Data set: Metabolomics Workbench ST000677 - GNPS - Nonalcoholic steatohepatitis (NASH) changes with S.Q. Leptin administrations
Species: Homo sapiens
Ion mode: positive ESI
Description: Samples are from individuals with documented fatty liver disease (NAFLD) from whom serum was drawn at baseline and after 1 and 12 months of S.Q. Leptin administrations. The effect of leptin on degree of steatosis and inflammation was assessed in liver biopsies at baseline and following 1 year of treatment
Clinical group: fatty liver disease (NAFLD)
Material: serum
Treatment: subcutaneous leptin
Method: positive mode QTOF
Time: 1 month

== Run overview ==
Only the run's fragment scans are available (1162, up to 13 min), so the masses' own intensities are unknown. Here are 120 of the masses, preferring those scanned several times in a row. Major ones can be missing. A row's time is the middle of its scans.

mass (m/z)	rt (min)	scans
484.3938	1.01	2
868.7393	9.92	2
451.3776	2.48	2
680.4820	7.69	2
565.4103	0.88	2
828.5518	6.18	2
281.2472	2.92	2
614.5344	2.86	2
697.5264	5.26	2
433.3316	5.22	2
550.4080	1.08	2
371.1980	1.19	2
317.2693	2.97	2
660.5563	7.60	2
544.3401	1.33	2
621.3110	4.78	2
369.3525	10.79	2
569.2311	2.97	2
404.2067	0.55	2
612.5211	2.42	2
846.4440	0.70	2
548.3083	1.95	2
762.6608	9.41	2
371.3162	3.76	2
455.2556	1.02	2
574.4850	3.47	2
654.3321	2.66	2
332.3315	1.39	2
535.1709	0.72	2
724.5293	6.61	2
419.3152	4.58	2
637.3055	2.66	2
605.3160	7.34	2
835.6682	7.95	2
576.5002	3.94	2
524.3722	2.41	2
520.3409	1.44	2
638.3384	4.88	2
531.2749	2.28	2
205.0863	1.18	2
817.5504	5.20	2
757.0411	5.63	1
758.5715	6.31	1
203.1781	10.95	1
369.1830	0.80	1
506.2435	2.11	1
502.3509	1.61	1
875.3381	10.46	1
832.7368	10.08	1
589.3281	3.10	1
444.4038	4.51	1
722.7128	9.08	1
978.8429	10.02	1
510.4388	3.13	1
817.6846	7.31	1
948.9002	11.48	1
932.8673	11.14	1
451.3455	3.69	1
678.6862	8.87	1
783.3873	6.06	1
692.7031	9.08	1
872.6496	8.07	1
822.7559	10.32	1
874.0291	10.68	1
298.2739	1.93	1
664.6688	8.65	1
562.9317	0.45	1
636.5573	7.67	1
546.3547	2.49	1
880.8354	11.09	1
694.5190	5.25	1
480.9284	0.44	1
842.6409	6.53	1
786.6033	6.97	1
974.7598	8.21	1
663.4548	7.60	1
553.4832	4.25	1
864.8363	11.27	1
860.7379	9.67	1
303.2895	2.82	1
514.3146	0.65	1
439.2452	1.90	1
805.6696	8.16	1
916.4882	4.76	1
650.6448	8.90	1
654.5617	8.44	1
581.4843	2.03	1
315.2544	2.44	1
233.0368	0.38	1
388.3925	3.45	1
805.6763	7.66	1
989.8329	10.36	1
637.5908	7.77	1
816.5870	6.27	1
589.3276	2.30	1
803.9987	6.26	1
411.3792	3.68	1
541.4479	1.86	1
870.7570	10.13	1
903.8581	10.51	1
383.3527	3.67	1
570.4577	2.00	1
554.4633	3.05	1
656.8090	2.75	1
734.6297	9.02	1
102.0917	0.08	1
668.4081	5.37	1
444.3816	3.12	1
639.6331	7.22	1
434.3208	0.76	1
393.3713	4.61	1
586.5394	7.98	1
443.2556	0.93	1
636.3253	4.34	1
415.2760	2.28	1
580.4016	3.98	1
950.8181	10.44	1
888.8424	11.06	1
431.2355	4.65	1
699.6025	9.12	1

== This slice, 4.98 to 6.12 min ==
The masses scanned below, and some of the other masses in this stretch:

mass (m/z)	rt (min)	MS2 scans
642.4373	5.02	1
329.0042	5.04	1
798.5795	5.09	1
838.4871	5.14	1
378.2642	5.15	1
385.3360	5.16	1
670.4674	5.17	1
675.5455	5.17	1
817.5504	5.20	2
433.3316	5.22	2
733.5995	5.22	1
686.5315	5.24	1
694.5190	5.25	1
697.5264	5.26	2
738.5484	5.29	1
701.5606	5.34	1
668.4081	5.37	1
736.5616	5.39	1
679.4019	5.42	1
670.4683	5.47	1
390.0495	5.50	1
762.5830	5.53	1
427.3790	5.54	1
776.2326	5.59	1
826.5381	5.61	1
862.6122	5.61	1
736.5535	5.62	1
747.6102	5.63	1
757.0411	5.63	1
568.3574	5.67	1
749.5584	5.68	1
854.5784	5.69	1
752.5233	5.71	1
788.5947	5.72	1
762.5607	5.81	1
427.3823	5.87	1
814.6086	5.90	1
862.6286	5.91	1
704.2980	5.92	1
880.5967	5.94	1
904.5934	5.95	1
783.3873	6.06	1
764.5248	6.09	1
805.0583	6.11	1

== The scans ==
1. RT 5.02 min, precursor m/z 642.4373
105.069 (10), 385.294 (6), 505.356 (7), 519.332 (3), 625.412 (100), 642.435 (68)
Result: Ion formula probably C38H60NO7+. Estimated probability 0.51.
Peak formulas, by exact mass:
- 642.435 = precursor
- 625.412 = C38H57O7+ loss of NH3
- 385.294 = C22H41O5+
- 105.069 = C8H9+

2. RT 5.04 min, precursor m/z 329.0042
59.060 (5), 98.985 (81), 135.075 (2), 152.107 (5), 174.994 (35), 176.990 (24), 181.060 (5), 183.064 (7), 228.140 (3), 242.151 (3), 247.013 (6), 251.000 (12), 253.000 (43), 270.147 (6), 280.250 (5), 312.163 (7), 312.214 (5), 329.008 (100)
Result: Fragments with one fitting formula: 59.060 C2H7N2+. No confident formula. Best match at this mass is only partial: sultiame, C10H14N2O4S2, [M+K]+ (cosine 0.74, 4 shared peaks).

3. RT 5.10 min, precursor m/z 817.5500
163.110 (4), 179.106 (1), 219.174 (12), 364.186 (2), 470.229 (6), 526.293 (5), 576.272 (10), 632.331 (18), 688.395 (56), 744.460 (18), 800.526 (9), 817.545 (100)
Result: Ion formula probably C48H73N4O7+. This scan alone may not settle the call. Estimated probability 0.64.
Peak formulas, by exact mass:
- 817.545 = precursor
- 744.460 = C44H62N3O7+ loss of C4H11N
- 688.395 = C40H54N3O7+
- 632.331 = C36H46N3O7+
- 576.272 = C32H38N3O7+
- 470.229 = C25H32N3O6+
- 219.174 = C15H23O+

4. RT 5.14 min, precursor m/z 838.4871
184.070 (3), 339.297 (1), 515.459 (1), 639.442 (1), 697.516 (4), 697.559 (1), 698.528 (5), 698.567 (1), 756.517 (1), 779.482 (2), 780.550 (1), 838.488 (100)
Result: Ion formula probably C44H73NO12P+. Estimated probability 0.50.
Peak formulas, by exact mass:
- 838.488 = precursor
- 779.482 = C43H72O10P+ loss of CHNO2
- 639.442 = C43H59O4+

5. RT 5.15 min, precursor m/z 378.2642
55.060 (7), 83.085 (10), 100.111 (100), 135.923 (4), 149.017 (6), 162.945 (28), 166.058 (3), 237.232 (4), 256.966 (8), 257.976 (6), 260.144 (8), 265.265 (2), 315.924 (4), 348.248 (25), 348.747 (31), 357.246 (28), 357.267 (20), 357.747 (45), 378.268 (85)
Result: Fragments with one fitting formula: 100.111 C6H14N+, 83.085 C6H11+. No confident formula. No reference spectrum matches.

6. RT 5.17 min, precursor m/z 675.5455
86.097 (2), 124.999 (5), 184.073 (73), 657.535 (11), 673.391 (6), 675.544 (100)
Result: sphingomyelin; SM 32:1;O2; C37H75N2O6P; [M+H]+.
Peak formulas, by exact mass:
- 675.544 = precursor
- 657.535 = C37H74N2O5P+ loss of H2O
- 184.073 = C5H15NO4P+
- 124.999 = C2H6O4P+

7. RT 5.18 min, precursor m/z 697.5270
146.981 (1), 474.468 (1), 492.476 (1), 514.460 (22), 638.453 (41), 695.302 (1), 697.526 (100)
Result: Lipid SM 32:1;O2 (C37H75N2O6P, [M+Na]+); chains and positions are not fixed. Estimated probability 0.96.
Peak formulas, by exact mass:
- 697.526 = precursor
- 638.453 = C34H66NNaO6P+ loss of C3H9N

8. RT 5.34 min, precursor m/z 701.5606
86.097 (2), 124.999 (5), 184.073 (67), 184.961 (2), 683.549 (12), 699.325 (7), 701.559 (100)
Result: SM 34:2;O2, C39H77N2O6P, [M+H]+; sphingomyelin by its class-specific fragments.
Peak formulas, by exact mass:
- 701.559 = precursor
- 683.549 = C39H76N2O5P+ loss of H2O
- 184.073 = C5H15NO4P+
- 124.999 = C2H6O4P+

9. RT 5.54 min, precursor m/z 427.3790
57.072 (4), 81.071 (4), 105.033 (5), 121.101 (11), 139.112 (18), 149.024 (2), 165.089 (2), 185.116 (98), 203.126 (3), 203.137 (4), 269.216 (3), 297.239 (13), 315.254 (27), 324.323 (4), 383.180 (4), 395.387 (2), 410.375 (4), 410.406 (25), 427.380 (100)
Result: Ion formula probably C26H51O4+. This scan alone may not settle the call.

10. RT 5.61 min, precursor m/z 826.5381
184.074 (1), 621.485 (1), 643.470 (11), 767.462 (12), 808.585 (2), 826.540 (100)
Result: Likely formula C46H78NO8P ([M+Na]+, ion C46H78NNaO8P+). Estimated probability 0.99. Likely class: Glycerophospholipids.
Peak formulas, by exact mass:
- 826.540 = precursor
- 767.462 = C43H69NaO8P+ loss of C3H9N

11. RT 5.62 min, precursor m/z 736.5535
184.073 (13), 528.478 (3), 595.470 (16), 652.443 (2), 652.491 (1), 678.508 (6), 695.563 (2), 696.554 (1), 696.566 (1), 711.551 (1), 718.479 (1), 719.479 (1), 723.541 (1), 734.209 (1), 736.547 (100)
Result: Ranked ion formulas (unconfirmed): C46H74NO6+, score 0.25. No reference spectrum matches.

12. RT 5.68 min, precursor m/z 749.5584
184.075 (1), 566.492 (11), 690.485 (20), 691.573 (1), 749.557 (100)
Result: Likely formula C41H79N2O6P ([M+Na]+, ion C41H79N2NaO6P+). Estimated probability 0.99.
Peak formulas, by exact mass:
- 749.557 = precursor
- 690.485 = C38H70NNaO6P+ loss of C3H9N

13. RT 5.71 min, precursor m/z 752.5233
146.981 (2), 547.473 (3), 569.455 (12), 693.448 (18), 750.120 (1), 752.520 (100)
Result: Likely formula C40H76NO8P ([M+Na]+, ion C40H76NNaO8P+). Estimated probability 0.98. Likely class: Glycerophospholipids.
Peak formulas, by exact mass:
- 752.520 = precursor
- 693.448 = C37H67NaO8P+ loss of C3H9N
- 547.473 = C35H63O4+
- 146.981 = C2H5NaO4P+

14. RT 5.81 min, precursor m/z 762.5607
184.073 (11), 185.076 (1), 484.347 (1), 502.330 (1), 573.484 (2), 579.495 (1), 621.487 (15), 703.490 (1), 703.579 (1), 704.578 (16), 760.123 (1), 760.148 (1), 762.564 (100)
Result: Ion formula probably C41H81NO9P+. Estimated probability 0.65.
Peak formulas, by exact mass:
- 762.564 = precursor
- 703.490 = C38H72O9P+ loss of C3H9N
- 621.487 = C34H70O7P+
- 579.495 = C36H67O5+
- 184.073 = C5H15NO4P+

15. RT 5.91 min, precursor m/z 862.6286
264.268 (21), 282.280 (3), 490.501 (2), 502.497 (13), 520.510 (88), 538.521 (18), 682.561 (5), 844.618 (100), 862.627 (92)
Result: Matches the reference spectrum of Hex2Cer 18:1;O2/16:0: C46H87NO13, ion [M+H]+. Belongs to dihexosylceramide.
Peak formulas, by exact mass:
- 862.627 = precursor
- 844.618 = C46H86NO12+ loss of H2O
- 682.561 = C40H76NO7+
- 538.521 = C34H68NO3+
- 520.510 = C34H66NO2+
- 502.497 = C34H64NO+
- 282.280 = C18H36NO+
- 264.268 = C18H34N+

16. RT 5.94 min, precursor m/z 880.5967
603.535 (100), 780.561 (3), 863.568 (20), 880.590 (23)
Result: PI 36:2, C45H83O13P, [M+NH4]+; phosphatidylinositol by its class-specific fragments. Only the total of carbons and double bonds is known.
Peak formulas, by exact mass:
- 880.590 = precursor
- 863.568 = C45H84O13P+ loss of NH3
- 603.535 = C39H71O4+

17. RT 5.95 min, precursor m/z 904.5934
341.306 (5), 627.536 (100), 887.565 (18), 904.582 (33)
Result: Likely formula C47H83O13P ([M+NH4]+, ion C47H87NO13P+). Estimated probability 0.99. Likely class: Glycerophospholipids.
Peak formulas, by exact mass:
- 904.582 = precursor
- 887.565 = C47H84O13P+ loss of NH3
- 627.536 = C41H71O4+
- 341.306 = C21H41O3+

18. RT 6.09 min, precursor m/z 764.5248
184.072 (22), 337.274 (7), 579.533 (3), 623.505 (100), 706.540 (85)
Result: Composition C43H75NO8P+; not identified further. Estimated probability 0.99.
Peak formulas, by exact mass:
- 623.505 = C41H67O4+
- 337.274 = C21H37O3+
- 184.072 = C5H15NO4P+

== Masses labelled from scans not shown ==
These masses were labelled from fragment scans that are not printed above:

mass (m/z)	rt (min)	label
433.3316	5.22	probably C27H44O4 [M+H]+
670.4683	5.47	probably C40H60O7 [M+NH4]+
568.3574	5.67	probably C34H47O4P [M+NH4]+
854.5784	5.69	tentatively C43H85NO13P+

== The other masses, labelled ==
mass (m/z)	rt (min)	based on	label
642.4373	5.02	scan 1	tentatively C38H60NO7+
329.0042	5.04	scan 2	unassigned
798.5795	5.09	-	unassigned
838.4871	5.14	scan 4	tentatively C44H73NO12P+
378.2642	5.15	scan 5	unassigned
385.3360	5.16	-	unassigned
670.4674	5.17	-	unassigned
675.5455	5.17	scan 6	SM 32:1;O2, C37H75N2O6P [M+H]+
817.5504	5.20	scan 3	tentatively C48H73N4O7+
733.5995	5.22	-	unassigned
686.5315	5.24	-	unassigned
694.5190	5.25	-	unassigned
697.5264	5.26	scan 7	SM 32:1;O2, C37H75N2O6P [M+Na]+
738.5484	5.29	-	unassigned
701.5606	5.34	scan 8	SM 34:2;O2, C39H77N2O6P [M+H]+
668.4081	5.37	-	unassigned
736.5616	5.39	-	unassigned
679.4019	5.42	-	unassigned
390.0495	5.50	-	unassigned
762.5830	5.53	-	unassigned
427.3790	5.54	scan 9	tentatively C26H51O4+
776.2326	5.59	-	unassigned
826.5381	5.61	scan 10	probably C46H78NO8P [M+Na]+
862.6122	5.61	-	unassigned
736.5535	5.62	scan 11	unassigned
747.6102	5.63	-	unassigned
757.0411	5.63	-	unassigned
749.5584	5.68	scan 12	probably C41H79N2O6P [M+Na]+
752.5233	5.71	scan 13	probably C40H76NO8P [M+Na]+
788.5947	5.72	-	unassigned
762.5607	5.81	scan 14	tentatively C41H81NO9P+
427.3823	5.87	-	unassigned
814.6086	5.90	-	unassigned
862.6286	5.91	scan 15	putatively Hex2Cer 18:1;O2/16:0, C46H87NO13 [M+H]+
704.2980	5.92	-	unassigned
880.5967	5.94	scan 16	PI 36:2, C45H83O13P [M+NH4]+
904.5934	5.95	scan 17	probably C47H83O13P [M+NH4]+
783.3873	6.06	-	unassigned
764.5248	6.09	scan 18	C43H75NO8P+
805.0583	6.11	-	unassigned